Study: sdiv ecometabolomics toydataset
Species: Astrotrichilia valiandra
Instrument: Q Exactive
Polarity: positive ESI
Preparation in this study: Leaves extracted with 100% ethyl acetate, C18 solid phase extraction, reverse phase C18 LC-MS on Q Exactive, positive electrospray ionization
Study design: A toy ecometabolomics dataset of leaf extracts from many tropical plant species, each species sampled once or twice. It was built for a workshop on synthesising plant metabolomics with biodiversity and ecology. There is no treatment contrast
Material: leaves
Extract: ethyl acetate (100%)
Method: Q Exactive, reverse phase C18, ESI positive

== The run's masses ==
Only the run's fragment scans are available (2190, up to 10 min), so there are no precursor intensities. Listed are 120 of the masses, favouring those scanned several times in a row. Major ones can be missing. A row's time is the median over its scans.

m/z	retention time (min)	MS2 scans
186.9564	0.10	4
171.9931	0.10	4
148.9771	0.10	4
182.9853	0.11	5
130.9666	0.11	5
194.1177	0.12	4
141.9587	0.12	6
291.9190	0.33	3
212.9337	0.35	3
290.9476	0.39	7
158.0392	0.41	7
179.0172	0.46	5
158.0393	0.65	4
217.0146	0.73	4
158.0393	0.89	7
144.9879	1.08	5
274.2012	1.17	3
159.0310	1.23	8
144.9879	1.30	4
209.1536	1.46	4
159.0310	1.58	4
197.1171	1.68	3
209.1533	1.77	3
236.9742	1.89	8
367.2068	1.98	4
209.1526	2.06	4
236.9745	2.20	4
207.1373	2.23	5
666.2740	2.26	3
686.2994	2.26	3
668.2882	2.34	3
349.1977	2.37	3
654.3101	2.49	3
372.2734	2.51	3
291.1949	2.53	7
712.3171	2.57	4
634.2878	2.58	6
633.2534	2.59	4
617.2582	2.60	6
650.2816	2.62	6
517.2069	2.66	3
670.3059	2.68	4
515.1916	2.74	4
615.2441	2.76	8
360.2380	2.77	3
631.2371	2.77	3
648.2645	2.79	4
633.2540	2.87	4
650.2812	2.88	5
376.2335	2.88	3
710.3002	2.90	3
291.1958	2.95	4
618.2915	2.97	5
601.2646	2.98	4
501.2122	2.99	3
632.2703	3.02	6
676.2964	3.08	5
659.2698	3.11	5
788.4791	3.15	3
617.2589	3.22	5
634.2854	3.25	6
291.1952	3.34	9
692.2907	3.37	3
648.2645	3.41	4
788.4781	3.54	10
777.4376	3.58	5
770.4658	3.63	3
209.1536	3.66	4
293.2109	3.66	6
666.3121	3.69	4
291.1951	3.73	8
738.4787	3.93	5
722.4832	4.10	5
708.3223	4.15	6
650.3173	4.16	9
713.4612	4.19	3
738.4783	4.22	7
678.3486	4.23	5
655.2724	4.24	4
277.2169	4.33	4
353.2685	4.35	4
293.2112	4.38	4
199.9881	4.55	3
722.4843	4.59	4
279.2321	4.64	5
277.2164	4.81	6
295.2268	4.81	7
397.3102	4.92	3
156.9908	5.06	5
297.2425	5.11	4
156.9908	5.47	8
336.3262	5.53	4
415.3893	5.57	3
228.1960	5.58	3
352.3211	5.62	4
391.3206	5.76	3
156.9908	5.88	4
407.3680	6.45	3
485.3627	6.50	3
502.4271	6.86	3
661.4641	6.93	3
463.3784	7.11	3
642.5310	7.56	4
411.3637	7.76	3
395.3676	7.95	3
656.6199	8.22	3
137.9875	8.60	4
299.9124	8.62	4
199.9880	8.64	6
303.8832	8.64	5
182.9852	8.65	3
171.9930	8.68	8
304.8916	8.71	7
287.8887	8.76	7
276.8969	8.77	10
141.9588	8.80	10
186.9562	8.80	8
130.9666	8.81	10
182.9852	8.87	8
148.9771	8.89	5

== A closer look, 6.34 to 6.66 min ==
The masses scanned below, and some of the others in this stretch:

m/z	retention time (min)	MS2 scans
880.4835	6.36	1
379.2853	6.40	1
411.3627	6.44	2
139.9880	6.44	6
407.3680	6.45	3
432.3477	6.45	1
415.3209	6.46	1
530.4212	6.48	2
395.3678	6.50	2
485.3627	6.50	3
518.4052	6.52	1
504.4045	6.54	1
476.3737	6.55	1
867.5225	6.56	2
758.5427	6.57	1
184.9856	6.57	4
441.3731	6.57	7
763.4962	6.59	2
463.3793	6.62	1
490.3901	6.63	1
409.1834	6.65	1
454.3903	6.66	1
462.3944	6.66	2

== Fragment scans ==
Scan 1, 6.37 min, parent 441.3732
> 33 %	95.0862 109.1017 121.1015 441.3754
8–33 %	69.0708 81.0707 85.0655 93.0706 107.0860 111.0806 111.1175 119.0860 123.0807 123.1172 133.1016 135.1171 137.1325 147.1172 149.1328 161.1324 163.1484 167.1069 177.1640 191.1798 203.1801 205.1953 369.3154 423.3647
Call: The ion is C30H49O2+. (p = 1.00). Class: Prenol lipids.
Peak assignments:
69.0708 C5H9+
81.0707 C6H9+
85.0655 C5H9O+
93.0706 C7H9+
95.0862 C7H11+
107.0860 C8H11+
109.1017 C8H13+
111.0806 C7H11O+
111.1175 C8H15+
119.0860 C9H11+
121.1015 C9H13+
123.0807 C8H11O+
123.1172 C9H15+
133.1016 C10H13+
135.1171 C10H15+
137.1325 C10H17+
147.1172 C11H15+
149.1328 C11H17+
161.1324 C12H17+
163.1484 C12H19+
167.1069 C10H15O2+
177.1640 C13H21+
191.1798 C14H23+
203.1801 C15H23+
205.1953 C15H25+
369.3154 C26H41O+
423.3647 C30H47O+
441.3754 C30H49O2+ precursor

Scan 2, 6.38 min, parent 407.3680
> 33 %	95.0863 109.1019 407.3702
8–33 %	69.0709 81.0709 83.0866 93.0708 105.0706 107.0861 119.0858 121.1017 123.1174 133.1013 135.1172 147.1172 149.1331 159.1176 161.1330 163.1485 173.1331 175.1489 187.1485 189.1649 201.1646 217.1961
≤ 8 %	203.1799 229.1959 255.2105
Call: The ion is C30H47+. (p = 0.97).
Peak assignments:
69.0709 C5H9+
81.0709 C6H9+
83.0866 C6H11+
93.0708 C7H9+
95.0863 C7H11+
105.0706 C8H9+
107.0861 C8H11+
109.1019 C8H13+
119.0858 C9H11+
121.1017 C9H13+
123.1174 C9H15+
133.1013 C10H13+
135.1172 C10H15+
147.1172 C11H15+
149.1331 C11H17+
159.1176 C12H15+
161.1330 C12H17+
163.1485 C12H19+
173.1331 C13H17+
175.1489 C13H19+
187.1485 C14H19+
189.1649 C14H21+
201.1646 C15H21+
203.1799 C15H23+
217.1961 C16H25+
229.1959 C17H25+
255.2105 C19H27+
407.3702 C30H47+ precursor

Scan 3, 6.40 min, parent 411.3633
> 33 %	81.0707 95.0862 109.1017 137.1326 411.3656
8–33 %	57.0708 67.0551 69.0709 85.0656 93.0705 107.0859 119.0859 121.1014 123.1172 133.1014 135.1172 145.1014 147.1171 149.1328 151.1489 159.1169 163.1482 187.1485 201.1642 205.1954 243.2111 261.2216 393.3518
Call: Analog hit: Betulin | C=C(C)C1CCC2(CO)CCC3(C)C(CCC4C5(C)CCC(O)C(C)(C)C5CCC43C)C12 | [M+H-H2O]+ | delta -14.0157 | -CH2. That gives C29H47O+. The link is tentative.
Peak assignments:
67.0551 C5H7+
69.0709 C5H9+
81.0707 C6H9+
93.0705 C7H9+
95.0862 C7H11+
107.0859 C8H11+
109.1017 C8H13+
119.0859 C9H11+
121.1014 C9H13+
123.1172 C9H15+
133.1014 C10H13+
135.1172 C10H15+
137.1326 C10H17+
145.1014 C11H13+
147.1171 C11H15+
149.1328 C11H17+
151.1489 C11H19+
159.1169 C12H15+
163.1482 C12H19+
187.1485 C14H19+
201.1642 C15H21+
205.1954 C15H25+
243.2111 C18H27+
393.3518 C29H45+
411.3656 C29H47O+ precursor

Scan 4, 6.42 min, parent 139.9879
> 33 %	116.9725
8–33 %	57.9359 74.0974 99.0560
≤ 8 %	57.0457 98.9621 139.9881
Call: Reads as inorganic or metal-containing ion. This scan alone may not settle the call. (p = 0.78)

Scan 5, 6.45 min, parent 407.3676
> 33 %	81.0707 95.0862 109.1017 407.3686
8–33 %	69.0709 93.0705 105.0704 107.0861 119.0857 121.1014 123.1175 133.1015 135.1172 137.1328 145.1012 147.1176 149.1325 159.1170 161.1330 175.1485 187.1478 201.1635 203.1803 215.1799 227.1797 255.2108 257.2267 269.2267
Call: The ion is C30H47+. (p = 0.97).
Peak assignments:
69.0709 C5H9+
81.0707 C6H9+
93.0705 C7H9+
95.0862 C7H11+
105.0704 C8H9+
107.0861 C8H11+
109.1017 C8H13+
119.0857 C9H11+
121.1014 C9H13+
123.1175 C9H15+
133.1015 C10H13+
135.1172 C10H15+
137.1328 C10H17+
145.1012 C11H13+
147.1176 C11H15+
149.1325 C11H17+
159.1170 C12H15+
161.1330 C12H17+
175.1485 C13H19+
187.1478 C14H19+
201.1635 C15H21+
203.1803 C15H23+
215.1799 C16H23+
227.1797 C17H23+
255.2108 C19H27+
257.2267 C19H29+
269.2267 C20H29+
407.3686 C30H47+ precursor

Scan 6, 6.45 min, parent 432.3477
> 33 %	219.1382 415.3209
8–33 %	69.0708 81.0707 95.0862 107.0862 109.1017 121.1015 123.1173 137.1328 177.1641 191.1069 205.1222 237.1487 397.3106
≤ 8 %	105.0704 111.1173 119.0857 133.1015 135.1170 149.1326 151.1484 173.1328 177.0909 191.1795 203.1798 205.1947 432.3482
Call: The ion is C27H46NO3+. (p = 1.00).
Peak assignments:
69.0708 C5H9+
81.0707 C6H9+
95.0862 C7H11+
105.0704 C8H9+
107.0862 C8H11+
109.1017 C8H13+
111.1173 C8H15+
119.0857 C9H11+
121.1015 C9H13+
123.1173 C9H15+
133.1015 C10H13+
135.1170 C10H15+
137.1328 C10H17+
149.1326 C11H17+
151.1484 C11H19+
173.1328 C13H17+
177.0909 C11H13O2+
177.1641 C13H21+
191.1069 C12H15O2+
191.1795 C14H23+
203.1798 C15H23+
205.1222 C13H17O2+
219.1382 C14H19O2+
237.1487 C14H21O3+
397.3106 C27H41O2+
415.3209 C27H43O3+
432.3482 C27H46NO3+ precursor

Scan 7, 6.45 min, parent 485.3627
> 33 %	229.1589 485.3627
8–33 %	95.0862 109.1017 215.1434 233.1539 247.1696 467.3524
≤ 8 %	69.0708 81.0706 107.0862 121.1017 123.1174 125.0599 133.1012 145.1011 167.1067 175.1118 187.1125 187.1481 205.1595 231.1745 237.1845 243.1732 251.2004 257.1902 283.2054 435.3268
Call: The ion is C31H49O4+. (p = 0.99).
Peak assignments:
69.0708 C5H9+
81.0706 C6H9+
95.0862 C7H11+
107.0862 C8H11+
109.1017 C8H13+
121.1017 C9H13+
123.1174 C9H15+
125.0599 C7H9O2+
133.1012 C10H13+
145.1011 C11H13+
167.1067 C10H15O2+
175.1118 C12H15O+
187.1125 C13H15O+
187.1481 C14H19+
205.1595 C14H21O+
215.1434 C15H19O+
229.1589 C16H21O+
231.1745 C16H23O+
233.1539 C15H21O2+
247.1696 C16H23O2+
251.2004 C16H27O2+
257.1902 C18H25O+
283.2054 C20H27O+
435.3268 C30H43O2+
467.3524 C31H47O3+
485.3627 C31H49O4+ precursor

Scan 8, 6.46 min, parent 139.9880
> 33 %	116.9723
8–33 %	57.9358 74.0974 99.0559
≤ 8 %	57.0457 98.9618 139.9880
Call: Reads as inorganic or metal-containing ion. This scan alone may not settle the call. (p = 0.78)

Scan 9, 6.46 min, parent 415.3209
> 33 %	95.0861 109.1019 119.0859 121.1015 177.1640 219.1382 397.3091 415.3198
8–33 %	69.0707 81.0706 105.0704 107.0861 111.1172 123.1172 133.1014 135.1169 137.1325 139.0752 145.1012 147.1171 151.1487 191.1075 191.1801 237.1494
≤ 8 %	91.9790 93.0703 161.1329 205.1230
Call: The ion is C27H43O3+. (p = 1.00).
Peak assignments:
69.0707 C5H9+
81.0706 C6H9+
93.0703 C7H9+
95.0861 C7H11+
105.0704 C8H9+
107.0861 C8H11+
109.1019 C8H13+
111.1172 C8H15+
119.0859 C9H11+
121.1015 C9H13+
123.1172 C9H15+
133.1014 C10H13+
135.1169 C10H15+
137.1325 C10H17+
139.0752 C8H11O2+
145.1012 C11H13+
147.1171 C11H15+
151.1487 C11H19+
161.1329 C12H17+
177.1640 C13H21+
191.1075 C12H15O2+
191.1801 C14H23+
205.1230 C13H17O2+
219.1382 C14H19O2+
237.1494 C14H21O3+
415.3198 C27H43O3+ precursor

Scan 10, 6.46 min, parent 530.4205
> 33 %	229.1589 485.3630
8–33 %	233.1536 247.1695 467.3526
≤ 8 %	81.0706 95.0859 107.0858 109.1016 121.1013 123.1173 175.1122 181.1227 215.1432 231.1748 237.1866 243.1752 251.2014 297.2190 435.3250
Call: Precursor ion composition C33H56NO4+; no structure assigned.
Peak assignments:
81.0706 C6H9+
95.0859 C7H11+
109.1016 C8H13+
215.1432 C15H19O+
229.1589 C16H21O+
233.1536 C15H21O2+
247.1695 C16H23O2+
467.3526 C31H47O3+
485.3630 C31H49O4+

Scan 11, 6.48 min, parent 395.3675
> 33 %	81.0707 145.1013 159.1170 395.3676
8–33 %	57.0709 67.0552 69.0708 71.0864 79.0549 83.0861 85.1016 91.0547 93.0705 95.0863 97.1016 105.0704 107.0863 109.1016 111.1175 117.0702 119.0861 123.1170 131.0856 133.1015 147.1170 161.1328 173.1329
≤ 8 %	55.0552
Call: Likely formula C29H50O2 ([M+H-2H2O]+, ion C29H47+). (p = 0.86). Class: Steroids and steroid derivatives.
Peak assignments:
55.0552 C4H7+
57.0709 C4H9+
67.0552 C5H7+
69.0708 C5H9+
71.0864 C5H11+
79.0549 C6H7+
81.0707 C6H9+
83.0861 C6H11+
85.1016 C6H13+
91.0547 C7H7+
93.0705 C7H9+
95.0863 C7H11+
97.1016 C7H13+
105.0704 C8H9+
107.0863 C8H11+
109.1016 C8H13+
111.1175 C8H15+
117.0702 C9H9+
119.0861 C9H11+
123.1170 C9H15+
131.0856 C10H11+
133.1015 C10H13+
145.1013 C11H13+
147.1170 C11H15+
159.1170 C12H15+
161.1328 C12H17+
173.1329 C13H17+
395.3676 C29H47+ precursor

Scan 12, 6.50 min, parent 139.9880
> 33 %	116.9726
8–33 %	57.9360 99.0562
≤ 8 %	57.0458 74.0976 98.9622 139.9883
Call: Reads as inorganic or metal-containing ion. This scan alone may not settle the call. (p = 0.78)

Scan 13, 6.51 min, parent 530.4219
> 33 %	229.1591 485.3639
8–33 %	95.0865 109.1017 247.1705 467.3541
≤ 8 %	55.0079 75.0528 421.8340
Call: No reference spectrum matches. Candidate ion formulas, none certain: C33H56NO4+ 0.47. By mass alone: 109.1017 C8H13+, 95.0865 C7H11+.

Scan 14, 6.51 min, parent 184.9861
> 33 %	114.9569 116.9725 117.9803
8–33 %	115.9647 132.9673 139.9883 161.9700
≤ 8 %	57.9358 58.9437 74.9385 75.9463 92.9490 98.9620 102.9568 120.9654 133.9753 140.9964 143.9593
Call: Reads as inorganic or metal-containing ion. (p = 0.80)

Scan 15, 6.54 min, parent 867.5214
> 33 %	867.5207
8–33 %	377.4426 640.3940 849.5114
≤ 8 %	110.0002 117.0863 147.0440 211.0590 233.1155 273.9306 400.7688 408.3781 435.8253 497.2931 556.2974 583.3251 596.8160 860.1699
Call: Ion formula probably C48H76NaO12+. (p = 0.55).
Peak assignments:
147.0440 C9H7O2+
211.0590 C8H12NaO5+
233.1155 C12H18NaO3+
408.3781 C30H48+•
497.2931 C30H41O6+
583.3251 C32H48NaO8+
640.3940 C36H57NaO8+•
849.5114 C48H74NaO11+
867.5207 C48H76NaO12+ precursor

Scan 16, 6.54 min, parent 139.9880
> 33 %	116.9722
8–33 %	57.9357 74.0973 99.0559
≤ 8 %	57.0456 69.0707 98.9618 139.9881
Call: Reads as inorganic or metal-containing ion. This scan alone may not settle the call. (p = 0.78)

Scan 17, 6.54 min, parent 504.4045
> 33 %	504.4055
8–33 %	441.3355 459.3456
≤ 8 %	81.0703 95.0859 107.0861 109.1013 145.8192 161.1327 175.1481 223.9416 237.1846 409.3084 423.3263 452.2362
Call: Ion formula probably C31H54NO4+. Another ion of the same compound would help confirm this.

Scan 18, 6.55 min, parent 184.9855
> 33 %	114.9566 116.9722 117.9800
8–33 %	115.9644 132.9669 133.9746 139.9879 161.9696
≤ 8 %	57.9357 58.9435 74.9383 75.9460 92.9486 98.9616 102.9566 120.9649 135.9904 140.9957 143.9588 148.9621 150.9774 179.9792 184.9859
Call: Reads as inorganic or metal-containing ion. (p = 0.80)

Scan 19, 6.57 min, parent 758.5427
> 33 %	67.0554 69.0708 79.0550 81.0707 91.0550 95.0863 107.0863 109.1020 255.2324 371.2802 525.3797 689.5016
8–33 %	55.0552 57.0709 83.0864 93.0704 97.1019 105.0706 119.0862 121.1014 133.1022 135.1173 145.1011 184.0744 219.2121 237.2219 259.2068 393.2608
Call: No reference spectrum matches. Candidate ion formulas, none certain: C41H76NO11+ 0.30. By mass alone: 145.1011 C11H13+, 135.1173 C10H15+, 133.1022 C10H13+, 121.1014 C9H13+, 119.0862 C9H11+, 109.1020 C8H13+, 107.0863 C8H11+, 105.0706 C8H9+, 97.1019 C7H13+, 95.0863 C7H11+, 93.0704 C7H9+, 91.0550 C7H7+, 83.0864 C6H11+, 81.0707 C6H9+, 79.0550 C6H7+, 69.0708 C5H9+. Possible markers: 91.0550 (benzyl or tropylium).

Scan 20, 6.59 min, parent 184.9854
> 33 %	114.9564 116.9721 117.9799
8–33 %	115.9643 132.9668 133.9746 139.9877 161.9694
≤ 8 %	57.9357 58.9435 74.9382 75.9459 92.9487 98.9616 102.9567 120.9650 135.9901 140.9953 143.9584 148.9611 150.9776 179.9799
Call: Reads as inorganic or metal-containing ion. (p = 0.80)

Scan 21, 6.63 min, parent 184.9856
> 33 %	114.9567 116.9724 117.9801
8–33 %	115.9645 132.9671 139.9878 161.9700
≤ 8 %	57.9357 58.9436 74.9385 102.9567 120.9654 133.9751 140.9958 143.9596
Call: Reads as inorganic or metal-containing ion. (p = 0.80)

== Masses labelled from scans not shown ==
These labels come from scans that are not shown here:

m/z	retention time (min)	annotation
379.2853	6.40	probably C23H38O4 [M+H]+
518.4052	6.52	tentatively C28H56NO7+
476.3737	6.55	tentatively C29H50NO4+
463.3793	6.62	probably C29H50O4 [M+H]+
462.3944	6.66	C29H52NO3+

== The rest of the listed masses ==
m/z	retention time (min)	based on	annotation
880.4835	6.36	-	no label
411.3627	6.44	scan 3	C29H47O+
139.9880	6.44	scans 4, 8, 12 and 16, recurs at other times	probably an inorganic or metal-containing ion (perhaps background, or a peak's tail)
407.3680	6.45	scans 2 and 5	C30H47+
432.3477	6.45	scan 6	C27H46NO3+
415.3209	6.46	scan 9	C27H43O3+
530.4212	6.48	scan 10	C33H56NO4+
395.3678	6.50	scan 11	probably C29H50O2 [M+H-2H2O]+
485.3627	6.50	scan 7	C31H49O4+
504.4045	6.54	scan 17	tentatively C31H54NO4+
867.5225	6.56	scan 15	tentatively C48H76NaO12+
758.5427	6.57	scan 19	no label
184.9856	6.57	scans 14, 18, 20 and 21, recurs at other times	probably an inorganic or metal-containing ion (perhaps background, or a peak's tail)
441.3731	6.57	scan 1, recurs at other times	C30H49O2+ (perhaps background, or a peak's tail)
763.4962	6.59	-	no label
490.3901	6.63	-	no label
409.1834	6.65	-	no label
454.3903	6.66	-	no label